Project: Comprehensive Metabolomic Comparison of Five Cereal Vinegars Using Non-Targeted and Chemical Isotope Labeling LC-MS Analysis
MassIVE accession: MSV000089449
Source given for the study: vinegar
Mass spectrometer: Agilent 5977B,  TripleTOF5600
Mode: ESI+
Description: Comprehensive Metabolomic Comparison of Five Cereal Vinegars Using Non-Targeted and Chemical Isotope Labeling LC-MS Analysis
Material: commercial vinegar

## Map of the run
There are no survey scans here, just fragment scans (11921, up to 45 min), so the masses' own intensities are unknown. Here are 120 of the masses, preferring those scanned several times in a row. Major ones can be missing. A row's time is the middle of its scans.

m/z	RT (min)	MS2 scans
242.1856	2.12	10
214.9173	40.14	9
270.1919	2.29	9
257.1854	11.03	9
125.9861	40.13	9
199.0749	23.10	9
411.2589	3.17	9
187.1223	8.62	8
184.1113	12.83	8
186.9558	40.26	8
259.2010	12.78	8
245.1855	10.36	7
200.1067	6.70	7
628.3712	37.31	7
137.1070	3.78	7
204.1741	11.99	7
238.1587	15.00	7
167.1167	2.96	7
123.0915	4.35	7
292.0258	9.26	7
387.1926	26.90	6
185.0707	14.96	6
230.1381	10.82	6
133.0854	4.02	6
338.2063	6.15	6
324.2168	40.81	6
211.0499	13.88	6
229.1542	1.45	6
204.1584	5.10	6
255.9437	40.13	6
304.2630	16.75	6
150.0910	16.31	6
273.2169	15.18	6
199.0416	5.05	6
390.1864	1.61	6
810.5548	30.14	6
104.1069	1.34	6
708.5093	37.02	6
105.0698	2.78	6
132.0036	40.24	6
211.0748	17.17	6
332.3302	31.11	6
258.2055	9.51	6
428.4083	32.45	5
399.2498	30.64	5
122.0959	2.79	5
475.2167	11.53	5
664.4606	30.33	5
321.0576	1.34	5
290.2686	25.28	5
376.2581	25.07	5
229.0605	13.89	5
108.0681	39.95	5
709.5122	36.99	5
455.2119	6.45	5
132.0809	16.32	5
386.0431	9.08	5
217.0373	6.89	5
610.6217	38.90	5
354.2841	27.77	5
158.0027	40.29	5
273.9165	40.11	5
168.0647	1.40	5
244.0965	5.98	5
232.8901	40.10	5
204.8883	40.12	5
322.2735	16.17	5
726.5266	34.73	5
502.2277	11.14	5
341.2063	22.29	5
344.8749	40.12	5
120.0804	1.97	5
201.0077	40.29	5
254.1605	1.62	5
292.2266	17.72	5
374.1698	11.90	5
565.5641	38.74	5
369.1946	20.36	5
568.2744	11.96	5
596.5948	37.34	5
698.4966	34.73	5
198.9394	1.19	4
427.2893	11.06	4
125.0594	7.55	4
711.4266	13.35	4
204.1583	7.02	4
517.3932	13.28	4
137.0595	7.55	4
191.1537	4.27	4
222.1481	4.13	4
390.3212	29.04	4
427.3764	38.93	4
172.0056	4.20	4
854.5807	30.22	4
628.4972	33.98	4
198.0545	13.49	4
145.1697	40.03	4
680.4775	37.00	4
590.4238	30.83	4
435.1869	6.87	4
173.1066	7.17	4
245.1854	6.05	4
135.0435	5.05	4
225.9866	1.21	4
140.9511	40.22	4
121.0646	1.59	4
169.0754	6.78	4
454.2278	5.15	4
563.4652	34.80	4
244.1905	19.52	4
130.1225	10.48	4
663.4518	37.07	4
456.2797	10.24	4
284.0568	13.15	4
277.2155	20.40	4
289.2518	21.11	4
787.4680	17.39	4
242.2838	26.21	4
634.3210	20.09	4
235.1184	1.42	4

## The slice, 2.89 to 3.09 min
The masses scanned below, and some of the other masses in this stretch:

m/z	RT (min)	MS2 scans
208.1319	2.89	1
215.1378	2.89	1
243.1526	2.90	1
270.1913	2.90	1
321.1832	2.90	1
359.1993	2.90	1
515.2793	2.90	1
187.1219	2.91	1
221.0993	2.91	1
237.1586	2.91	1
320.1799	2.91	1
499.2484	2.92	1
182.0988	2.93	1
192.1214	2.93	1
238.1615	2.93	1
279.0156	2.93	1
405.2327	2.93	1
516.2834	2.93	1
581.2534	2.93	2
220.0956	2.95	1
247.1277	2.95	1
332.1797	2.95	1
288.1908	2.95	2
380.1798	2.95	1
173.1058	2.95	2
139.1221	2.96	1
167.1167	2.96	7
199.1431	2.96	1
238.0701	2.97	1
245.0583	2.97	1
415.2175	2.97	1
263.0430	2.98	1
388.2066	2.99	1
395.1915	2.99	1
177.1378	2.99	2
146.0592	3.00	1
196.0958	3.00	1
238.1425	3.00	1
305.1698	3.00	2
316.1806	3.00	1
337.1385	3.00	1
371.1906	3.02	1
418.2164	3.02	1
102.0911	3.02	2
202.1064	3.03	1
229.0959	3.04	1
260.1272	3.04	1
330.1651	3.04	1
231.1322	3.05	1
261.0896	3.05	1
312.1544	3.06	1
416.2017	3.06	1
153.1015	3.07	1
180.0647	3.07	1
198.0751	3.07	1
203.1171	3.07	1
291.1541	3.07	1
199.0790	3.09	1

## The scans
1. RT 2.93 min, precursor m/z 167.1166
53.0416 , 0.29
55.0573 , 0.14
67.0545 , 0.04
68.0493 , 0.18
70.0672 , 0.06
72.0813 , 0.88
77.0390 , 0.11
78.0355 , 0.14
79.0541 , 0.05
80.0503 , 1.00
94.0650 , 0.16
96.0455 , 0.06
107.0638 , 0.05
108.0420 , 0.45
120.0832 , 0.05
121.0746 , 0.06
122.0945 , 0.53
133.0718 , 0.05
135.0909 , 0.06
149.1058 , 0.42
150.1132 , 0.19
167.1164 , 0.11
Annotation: Mass differences fit H2O to 149.1058. Small ions: 150.1132 C6H16NO3+, 94.0650 C6H8N+, 77.0390 C6H5+, 72.0813 C4H10N+, 68.0493 C4H6N+. Formula: undetermined. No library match.

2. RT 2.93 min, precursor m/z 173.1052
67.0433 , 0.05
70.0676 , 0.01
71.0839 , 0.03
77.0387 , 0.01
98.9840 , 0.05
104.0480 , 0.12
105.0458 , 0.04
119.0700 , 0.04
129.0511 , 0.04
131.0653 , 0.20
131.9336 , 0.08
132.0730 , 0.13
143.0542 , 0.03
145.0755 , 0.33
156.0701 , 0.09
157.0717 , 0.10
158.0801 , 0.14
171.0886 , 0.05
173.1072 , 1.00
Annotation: Mass differences fit C2H4 to 145.0755. Small ions: 145.0755 C9H9N2+, 119.0700 C5H11O3+. Formula: undetermined. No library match.

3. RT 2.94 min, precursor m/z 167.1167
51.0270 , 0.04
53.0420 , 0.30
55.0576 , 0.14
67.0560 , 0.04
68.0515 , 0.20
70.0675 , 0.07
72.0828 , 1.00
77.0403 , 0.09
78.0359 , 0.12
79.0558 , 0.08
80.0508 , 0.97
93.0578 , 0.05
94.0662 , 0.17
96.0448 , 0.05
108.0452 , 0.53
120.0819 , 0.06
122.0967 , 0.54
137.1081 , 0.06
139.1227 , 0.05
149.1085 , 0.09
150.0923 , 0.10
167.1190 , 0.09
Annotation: Mass differences fit CH3NO to 122.0967. Small ions: 122.0967 C8H12N+. Formula: undetermined. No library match.

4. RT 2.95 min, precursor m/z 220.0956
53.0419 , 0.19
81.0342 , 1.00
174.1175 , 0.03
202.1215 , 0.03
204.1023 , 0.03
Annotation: Ion formula C12H14NO3+; adduct and structure open.
Peak formulas, by exact mass: 81.0342 = C5H5O+

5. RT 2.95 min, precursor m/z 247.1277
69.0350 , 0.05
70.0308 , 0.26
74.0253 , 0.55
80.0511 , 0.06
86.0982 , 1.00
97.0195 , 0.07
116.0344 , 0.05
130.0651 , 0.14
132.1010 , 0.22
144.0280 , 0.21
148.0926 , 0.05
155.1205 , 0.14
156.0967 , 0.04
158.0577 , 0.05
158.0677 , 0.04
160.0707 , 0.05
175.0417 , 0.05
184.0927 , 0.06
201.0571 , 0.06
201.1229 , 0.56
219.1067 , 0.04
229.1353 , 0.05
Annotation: Ion formula C10H19N2O5+; adduct and structure open. A better scan would help confirm this. Some main peaks are unassigned, so the spectrum may be mixed.

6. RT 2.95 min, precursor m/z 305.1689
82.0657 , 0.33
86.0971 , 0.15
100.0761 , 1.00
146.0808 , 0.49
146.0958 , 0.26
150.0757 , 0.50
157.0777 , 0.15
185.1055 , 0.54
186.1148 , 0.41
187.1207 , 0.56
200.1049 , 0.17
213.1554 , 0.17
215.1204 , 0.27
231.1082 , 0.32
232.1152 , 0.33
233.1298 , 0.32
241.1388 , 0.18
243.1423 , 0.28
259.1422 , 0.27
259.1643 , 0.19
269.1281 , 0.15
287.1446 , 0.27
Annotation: Mass differences fit CH2O2 to 259.1643. Tentative formulas, best first: C13H25N2O6+ 0.71. Top candidate: [M+H]+ of C13H24N2O6. Assuming C13H25N2O6+: assigned product ions: 259.1643 C12H23N2O4+, 241.1388 C8H21N2O6+, 233.1298 C13H17N2O2+, 150.0757 C5H12NO4+, 146.0958 C10H12N+, 146.0808 C6H12NO3+, 100.0761 C5H10NO+, 86.0971 C5H12N+, 82.0657 C5H8N+. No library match.

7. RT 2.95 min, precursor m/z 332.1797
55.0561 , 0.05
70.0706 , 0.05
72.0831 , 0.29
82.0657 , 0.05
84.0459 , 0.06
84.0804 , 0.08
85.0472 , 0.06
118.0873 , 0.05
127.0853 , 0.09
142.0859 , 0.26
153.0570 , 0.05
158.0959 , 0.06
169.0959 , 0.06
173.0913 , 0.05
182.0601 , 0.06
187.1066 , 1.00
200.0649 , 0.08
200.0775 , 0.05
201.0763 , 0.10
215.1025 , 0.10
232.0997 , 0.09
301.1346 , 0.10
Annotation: Ion formula probably C14H26N3O6+.
Ranked candidates for C14H25N3O6 [M+H]+: 31% Asp-Val-Val, CC(C)C(NC(=O)C(NC(=O)C(N)CC(=O)O)C(C)C)C(=O)O; 5% Val-Asp-Val, CC(C)C(N)C(=O)NC(CC(=O)O)C(=O)NC(C(=O)O)C(C)C; 64% something else
Peak formulas, by exact mass: 215.1025 = C9H15N2O4+; 201.0763 = C9H13O5+; 187.1066 = C8H15N2O3+; 182.0601 = C12H8NO+; 173.0913 = C7H13N2O3+; 158.0959 = C11H12N+; 142.0859 = C7H12NO2+; 118.0873 = C5H12NO2+; 84.0804 = C5H10N+; 82.0657 = C5H8N+

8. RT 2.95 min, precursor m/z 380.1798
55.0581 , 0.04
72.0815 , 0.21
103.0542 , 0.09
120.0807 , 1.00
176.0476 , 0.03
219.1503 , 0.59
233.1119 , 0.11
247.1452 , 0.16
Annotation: [M+H]+ of C18H25N3O6; a weak lead is Val-Phe-Asp, CC(C)C(N)C(=O)NC(Cc1ccccc1)C(=O)NC(CC(=O)O)C(=O)O or something close to it. Class: Polypeptides.
Peak formulas, by exact mass: 247.1452 = C14H19N2O2+; 233.1119 = C9H17N2O5+; 219.1503 = C13H19N2O+; 120.0807 = C8H10N+; 103.0542 = C8H7+; 72.0815 = C4H10N+

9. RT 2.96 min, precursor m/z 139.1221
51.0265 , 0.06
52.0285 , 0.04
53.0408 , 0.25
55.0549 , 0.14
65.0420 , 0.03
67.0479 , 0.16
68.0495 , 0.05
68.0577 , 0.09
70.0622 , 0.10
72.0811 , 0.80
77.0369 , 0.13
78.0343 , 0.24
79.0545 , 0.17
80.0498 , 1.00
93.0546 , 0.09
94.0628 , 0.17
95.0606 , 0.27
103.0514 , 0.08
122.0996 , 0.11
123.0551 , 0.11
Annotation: Ion formula probably C8H15N2+. This ion alone may not settle the call.
Peak formulas, by exact mass: 95.0606 = C5H7N2+ (loss of C3H8); 80.0498 = C5H6N+ (loss of C3H9N); 79.0545 = C6H7+ (loss of C2H8N2); 72.0811 = C4H10N+ (loss of C4H5N); 55.0549 = C4H7+ (loss of C4H8N2)

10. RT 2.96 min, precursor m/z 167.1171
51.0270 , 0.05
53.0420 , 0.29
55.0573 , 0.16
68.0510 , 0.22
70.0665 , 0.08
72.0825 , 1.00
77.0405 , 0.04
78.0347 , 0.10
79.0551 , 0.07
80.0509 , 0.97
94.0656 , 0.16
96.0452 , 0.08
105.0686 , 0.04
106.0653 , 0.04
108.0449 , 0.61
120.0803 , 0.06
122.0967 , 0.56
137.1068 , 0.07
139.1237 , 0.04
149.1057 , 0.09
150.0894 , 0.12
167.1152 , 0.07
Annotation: Ion formula probably C9H15N2O+. This ion alone may not settle the call.

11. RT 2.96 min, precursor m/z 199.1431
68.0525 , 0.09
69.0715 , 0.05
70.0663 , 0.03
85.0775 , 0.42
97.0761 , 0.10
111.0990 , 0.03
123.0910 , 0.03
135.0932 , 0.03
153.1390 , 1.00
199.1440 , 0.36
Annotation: Ion C10H19N2O2+, likely [M+H]+ of C10H18N2O2; structure open. Class: Carboxylic acids and derivatives. A better scan would help confirm this.
Ranked candidates for C10H18N2O2 [M+H]+: 34% 2-(3-cyanopropylamino)-4-methylpentanoic acid, CC(C)CC(NCCCC#N)C(=O)O; 19% 2-(3,4-dihydro-2H-pyrrol-5-ylamino)-4-methylpentanoic acid, CC(C)CC(NC1=NCCC1)C(=O)O; 47% something else
Peak formulas, by exact mass: 199.1440 = C10H19N2O2+ precursor; 153.1390 = C9H17N2+ (loss of CH2O2); 97.0761 = C5H9N2+

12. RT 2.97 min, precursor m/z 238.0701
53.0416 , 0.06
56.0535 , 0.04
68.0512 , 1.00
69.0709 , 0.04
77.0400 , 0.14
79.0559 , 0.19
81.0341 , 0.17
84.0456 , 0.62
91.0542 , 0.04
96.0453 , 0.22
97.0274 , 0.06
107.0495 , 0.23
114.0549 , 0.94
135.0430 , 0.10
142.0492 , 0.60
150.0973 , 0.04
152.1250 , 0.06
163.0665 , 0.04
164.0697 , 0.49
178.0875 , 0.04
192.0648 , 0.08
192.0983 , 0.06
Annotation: Ion formula C11H12NO5+; adduct and structure open. Class: Carboxylic acids and derivatives.
Peak formulas, by exact mass: 192.0648 = C10H10NO3+ (loss of CH2O2); 164.0697 = C9H10NO2+ (loss of C2H2O3); 142.0492 = C6H8NO3+ (loss of C5H4O2); 135.0430 = C8H7O2+; 114.0549 = C5H8NO2+; 107.0495 = C7H7O+; 97.0274 = C5H5O2+; 96.0453 = C5H6NO+; 81.0341 = C5H5O+; 69.0709 = C5H9+

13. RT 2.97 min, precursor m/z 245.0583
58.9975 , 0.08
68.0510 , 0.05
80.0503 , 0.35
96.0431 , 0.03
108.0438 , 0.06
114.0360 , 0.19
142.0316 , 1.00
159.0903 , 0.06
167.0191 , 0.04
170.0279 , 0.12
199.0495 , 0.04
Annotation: Ion C9H13N2O4S+, likely [M+H]+ of C9H12N2O4S; structure open. Class: Carboxylic acids and derivatives.
Ranked candidates for C9H12N2O4S [M+H]+: 10% O=C(O)CNC(=O)C1CSC2CCC(=O)N21 (in silico); 5% O=C(O)CNC(=O)C12CCC(=O)N1CCS2 (in silico); 85% something else
Peak formulas, by exact mass: 170.0279 = C7H8NO2S+ (loss of C2H5NO2); 142.0316 = C6H8NOS+; 108.0438 = C6H6NO+; 80.0503 = C5H6N+

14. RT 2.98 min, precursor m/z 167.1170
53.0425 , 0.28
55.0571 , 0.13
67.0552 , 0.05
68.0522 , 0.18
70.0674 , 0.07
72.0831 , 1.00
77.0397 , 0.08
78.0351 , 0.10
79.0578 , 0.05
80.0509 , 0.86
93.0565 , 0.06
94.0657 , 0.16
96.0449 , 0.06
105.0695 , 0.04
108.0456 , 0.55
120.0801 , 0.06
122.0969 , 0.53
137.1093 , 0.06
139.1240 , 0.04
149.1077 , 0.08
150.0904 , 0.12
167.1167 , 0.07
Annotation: Ion formula probably C9H15N2O+. This ion alone may not settle the call.

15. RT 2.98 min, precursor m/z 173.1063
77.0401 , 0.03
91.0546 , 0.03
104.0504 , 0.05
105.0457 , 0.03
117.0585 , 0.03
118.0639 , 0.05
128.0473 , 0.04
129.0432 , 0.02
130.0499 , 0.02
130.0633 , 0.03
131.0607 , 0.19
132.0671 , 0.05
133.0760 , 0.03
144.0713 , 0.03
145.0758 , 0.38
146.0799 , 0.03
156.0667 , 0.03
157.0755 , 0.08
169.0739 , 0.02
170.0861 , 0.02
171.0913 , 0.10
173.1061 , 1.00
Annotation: Ion formula C11H13N2+; adduct and structure open.
Peak formulas, by exact mass: 173.1061 = C11H13N2+ precursor; 157.0755 = C10H9N2+ (loss of CH4); 145.0758 = C9H9N2+ (loss of C2H4); 133.0760 = C8H9N2+ (loss of C3H4); 132.0671 = C8H8N2+•; 131.0607 = C8H7N2+ (loss of C3H6); 105.0457 = C6H5N2+ (loss of C5H8); 104.0504 = C7H6N+ (loss of C4H7N); 91.0546 = C7H7+ (loss of C4H6N2)

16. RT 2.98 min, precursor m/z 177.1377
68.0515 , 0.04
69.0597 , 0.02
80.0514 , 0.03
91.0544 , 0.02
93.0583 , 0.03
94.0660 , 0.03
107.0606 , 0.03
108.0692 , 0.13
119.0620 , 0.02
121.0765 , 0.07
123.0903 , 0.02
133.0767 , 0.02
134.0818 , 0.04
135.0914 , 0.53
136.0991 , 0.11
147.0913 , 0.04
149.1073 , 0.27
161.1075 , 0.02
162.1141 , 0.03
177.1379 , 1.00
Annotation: Ion C11H17N2+, likely [M+H]+ of C11H16N2; structure open.
Ranked candidates for C11H16N2 [M+H]+: 16% 1,2,3,4,6,7,8,9-octahydropyrido[1,2-a]benzimidazole, C1CCc2c(nc3n2CCCC3)C1; 84% something else
Peak formulas, by exact mass: 177.1379 = C11H17N2+ precursor; 149.1073 = C9H13N2+ (loss of C2H4); 147.0913 = C9H11N2+ (loss of C2H6); 136.0991 = C8H12N2+•; 135.0914 = C8H11N2+ (loss of C3H6); 133.0767 = C8H9N2+ (loss of C3H8); 121.0765 = C7H9N2+ (loss of C4H8); 108.0692 = C6H8N2+•; 107.0606 = C6H7N2+ (loss of C5H10); 94.0660 = C6H8N+ (loss of C5H9N)

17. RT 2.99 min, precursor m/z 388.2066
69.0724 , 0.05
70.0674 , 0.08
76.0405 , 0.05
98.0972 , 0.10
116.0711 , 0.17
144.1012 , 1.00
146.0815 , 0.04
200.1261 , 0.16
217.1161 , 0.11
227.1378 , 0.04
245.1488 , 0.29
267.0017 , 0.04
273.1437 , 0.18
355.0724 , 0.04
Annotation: Small ions: 116.0711 C5H10NO2+, 98.0972 C6H12N+. Formula: undetermined. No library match.

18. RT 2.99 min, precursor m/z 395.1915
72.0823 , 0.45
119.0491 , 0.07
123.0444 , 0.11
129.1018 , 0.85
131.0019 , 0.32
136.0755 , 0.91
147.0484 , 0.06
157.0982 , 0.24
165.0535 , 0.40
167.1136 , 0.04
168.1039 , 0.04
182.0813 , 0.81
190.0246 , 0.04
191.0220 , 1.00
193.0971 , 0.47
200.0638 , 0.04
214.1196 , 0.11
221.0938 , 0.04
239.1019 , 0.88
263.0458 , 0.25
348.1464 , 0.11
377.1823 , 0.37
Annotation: Ion C18H27N4O6+, likely [M+H]+ of C18H26N4O6; structure open. Class: Polypeptides.
Ranked candidates for C18H26N4O6 [M+H]+: 14% CC(C)C(NC(=O)CN)C(=O)NCC(=O)NC(Cc1ccc(O)cc1)C(=O)O (in silico); 86% something else
Peak formulas, by exact mass: 377.1823 = C18H25N4O5+ (loss of H2O); 239.1019 = C11H15N2O4+; 221.0938 = C11H13N2O3+; 214.1196 = C9H16N3O3+; 193.0971 = C10H13N2O2+; 191.0220 = C9H5NO4+•; 182.0813 = C9H12NO3+; 167.1136 = C4H15N4O3+; 165.0535 = C7H7N3O2+•; 157.0982 = C7H13N2O2+; 136.0755 = C8H10NO+; 129.1018 = C6H13N2O+; 123.0444 = C7H7O2+; 119.0491 = C8H7O+

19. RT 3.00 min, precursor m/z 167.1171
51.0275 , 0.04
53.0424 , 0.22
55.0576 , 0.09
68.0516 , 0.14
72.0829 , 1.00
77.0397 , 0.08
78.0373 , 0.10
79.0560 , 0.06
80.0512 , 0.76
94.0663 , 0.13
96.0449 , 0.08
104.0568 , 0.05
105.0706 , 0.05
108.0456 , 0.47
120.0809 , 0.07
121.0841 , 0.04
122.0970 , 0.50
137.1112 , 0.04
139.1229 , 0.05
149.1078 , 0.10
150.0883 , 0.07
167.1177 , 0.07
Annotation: Ion formula probably C9H15N2O+. This ion alone may not settle the call. Some main peaks are unassigned, so the spectrum may be mixed.

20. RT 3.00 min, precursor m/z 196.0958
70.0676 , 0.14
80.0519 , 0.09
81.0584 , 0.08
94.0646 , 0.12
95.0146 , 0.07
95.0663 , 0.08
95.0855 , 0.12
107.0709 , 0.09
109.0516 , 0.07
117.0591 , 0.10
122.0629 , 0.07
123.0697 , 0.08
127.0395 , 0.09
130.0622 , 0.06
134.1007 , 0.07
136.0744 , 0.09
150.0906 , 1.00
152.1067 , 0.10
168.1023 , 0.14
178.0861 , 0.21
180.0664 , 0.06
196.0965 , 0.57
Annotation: Ion C10H14NO3+, likely [M+H]+ of C10H13NO3; structure open.
Peak formulas, by exact mass: 196.0965 = C10H14NO3+ precursor; 180.0664 = C9H10NO3+ (loss of CH4); 178.0861 = C10H12NO2+ (loss of H2O); 168.1023 = C9H14NO2+ (loss of CO); 152.1067 = C9H14NO+ (loss of CO2); 150.0906 = C9H12NO+ (loss of CH2O2); 127.0395 = C6H7O3+ (loss of C4H7N); 107.0709 = C4H11O3+ (loss of C6H3N); 95.0855 = C7H11+; 94.0646 = C6H8N+

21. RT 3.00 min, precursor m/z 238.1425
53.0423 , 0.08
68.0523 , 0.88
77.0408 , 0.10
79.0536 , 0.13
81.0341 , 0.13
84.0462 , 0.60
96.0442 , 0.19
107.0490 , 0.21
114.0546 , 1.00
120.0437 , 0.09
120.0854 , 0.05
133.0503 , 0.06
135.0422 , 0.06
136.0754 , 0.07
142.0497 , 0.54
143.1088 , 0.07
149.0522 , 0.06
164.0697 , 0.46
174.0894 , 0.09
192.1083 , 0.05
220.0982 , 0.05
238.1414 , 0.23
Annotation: Ion formula probably C13H20NO3+.
Peak formulas, by exact mass: 238.1414 = C13H20NO3+ precursor; 164.0697 = C9H10NO2+ (loss of C4H10O); 142.0497 = C6H8NO3+ (loss of C7H12); 136.0754 = C8H10NO+; 120.0437 = C7H6NO+; 114.0546 = C5H8NO2+; 107.0490 = C7H7O+; 96.0442 = C5H6NO+; 81.0341 = C5H5O+; 79.0536 = C6H7+

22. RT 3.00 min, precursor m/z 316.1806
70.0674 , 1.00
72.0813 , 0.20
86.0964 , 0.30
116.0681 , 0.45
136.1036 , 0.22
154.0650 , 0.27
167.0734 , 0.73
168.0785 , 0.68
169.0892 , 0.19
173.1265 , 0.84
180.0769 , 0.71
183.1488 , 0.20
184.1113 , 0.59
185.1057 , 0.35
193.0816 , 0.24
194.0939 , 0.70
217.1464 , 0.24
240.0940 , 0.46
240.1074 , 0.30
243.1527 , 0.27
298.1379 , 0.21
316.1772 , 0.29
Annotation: Small ions: 86.0964 C5H12N+, 72.0813 C4H10N+. Possible markers: 86.0964 (leucine or isoleucine immonium). Formula: undetermined. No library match.

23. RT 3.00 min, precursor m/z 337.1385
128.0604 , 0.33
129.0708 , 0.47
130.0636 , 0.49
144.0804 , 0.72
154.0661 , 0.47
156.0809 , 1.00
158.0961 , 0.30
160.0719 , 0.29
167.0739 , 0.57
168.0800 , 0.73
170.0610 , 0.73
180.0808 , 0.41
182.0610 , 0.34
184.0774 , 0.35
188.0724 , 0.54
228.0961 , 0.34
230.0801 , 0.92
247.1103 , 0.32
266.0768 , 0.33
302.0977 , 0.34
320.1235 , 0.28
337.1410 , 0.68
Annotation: Ion C16H21N2O6+, likely [M+H]+ of C16H20N2O6; structure open.
Peak formulas, by exact mass: 337.1410 = C16H21N2O6+ precursor; 266.0768 = C13H14O6+•; 230.0801 = C13H12NO3+; 182.0610 = C12H8NO+; 180.0808 = C13H10N+; 170.0610 = C11H8NO+; 168.0800 = C12H10N+; 167.0739 = C12H9N+•; 158.0961 = C11H12N+; 156.0809 = C11H10N+; 154.0661 = C11H8N+; 144.0804 = C10H10N+; 129.0708 = C10H9+

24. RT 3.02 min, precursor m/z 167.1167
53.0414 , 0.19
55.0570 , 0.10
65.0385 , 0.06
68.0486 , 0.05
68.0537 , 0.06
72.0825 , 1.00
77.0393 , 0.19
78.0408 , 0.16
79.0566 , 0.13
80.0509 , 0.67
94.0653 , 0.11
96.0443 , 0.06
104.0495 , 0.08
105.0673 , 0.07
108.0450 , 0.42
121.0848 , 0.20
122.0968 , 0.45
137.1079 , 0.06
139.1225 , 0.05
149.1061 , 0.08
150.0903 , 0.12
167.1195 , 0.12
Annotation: Mass differences fit NH3 to 150.0903, CH3NO to 122.0968, C3H9N to 108.0450. Small ions: 139.1225 C8H15N2+, 137.1079 C8H13N2+, 122.0968 C8H12N+, 108.0450 C6H6NO+, 94.0653 C6H8N+, 77.0393 C6H5+, 65.0385 C5H5+. Formula: undetermined. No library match.

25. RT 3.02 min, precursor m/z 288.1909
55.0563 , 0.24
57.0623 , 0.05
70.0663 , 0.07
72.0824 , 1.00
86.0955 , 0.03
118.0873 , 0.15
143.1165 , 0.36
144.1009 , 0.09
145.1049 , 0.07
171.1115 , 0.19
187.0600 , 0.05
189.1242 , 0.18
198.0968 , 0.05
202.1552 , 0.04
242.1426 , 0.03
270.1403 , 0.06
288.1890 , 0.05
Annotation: Ion formula probably C13H26N3O4+. This ion alone may not settle the call. Some main peaks are unassigned, so the spectrum may be mixed.

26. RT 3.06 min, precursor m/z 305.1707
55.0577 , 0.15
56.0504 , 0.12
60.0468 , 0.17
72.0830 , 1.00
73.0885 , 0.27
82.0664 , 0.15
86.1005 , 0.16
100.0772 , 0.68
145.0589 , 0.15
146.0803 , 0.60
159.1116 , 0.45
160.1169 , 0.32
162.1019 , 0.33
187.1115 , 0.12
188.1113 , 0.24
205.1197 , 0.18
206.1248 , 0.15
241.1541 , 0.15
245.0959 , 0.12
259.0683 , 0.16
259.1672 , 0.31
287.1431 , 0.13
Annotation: Mass differences fit CH2O2 to 259.1672. Small ions: 146.0803 C6H12NO3+, 56.0504 C3H6N+. Formula: undetermined. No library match.

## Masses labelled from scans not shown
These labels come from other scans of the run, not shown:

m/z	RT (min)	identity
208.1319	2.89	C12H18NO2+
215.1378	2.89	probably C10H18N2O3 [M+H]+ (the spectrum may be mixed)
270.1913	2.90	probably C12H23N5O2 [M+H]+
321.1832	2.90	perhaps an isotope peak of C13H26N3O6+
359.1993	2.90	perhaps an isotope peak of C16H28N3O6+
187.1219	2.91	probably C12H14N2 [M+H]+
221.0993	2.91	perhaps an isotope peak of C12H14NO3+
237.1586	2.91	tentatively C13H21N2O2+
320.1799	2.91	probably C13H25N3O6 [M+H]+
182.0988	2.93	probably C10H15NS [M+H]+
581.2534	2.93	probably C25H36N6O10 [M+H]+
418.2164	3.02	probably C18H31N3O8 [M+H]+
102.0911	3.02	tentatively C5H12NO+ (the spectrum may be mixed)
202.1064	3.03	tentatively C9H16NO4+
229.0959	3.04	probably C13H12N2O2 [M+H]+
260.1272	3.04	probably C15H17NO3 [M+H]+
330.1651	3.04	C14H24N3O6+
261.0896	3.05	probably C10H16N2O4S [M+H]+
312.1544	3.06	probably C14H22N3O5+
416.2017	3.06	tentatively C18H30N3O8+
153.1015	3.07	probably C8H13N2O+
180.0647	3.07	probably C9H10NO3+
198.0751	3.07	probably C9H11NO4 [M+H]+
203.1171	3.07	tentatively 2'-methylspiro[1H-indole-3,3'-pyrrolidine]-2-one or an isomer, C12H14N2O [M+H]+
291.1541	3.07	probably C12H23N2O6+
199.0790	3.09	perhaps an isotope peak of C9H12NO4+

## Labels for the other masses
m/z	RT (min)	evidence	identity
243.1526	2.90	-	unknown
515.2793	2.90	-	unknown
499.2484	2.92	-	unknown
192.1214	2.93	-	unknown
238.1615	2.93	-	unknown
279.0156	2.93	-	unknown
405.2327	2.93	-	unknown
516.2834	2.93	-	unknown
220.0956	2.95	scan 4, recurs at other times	C12H14NO3+ (perhaps background, or a peak's tail)
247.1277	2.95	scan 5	probably C10H19N2O5+ (the spectrum may be mixed)
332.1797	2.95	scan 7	tentatively C14H26N3O6+
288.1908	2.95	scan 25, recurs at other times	tentatively C13H26N3O4+ (the spectrum may be mixed) (perhaps background, or a peak's tail)
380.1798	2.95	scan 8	tentatively Val-Phe-Asp or an isomer, C18H25N3O6 [M+H]+
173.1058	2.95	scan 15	C11H13N2+
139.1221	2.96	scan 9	tentatively C8H15N2+
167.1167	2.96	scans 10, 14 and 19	tentatively C9H15N2O+
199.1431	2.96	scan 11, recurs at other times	probably C10H18N2O2 [M+H]+ (perhaps background, or a peak's tail)
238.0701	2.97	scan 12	C11H12NO5+
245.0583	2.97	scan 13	probably C9H12N2O4S [M+H]+
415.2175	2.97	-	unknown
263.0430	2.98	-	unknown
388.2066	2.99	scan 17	unknown
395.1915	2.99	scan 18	probably C18H26N4O6 [M+H]+
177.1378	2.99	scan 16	probably C11H16N2 [M+H]+
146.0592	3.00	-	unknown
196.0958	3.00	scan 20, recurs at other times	probably C10H13NO3 [M+H]+ (perhaps background, or a peak's tail)
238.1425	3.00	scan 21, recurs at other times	tentatively C13H20NO3+ (perhaps background, or a peak's tail)
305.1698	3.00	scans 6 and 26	unknown
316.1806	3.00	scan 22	unknown
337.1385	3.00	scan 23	probably C16H20N2O6 [M+H]+
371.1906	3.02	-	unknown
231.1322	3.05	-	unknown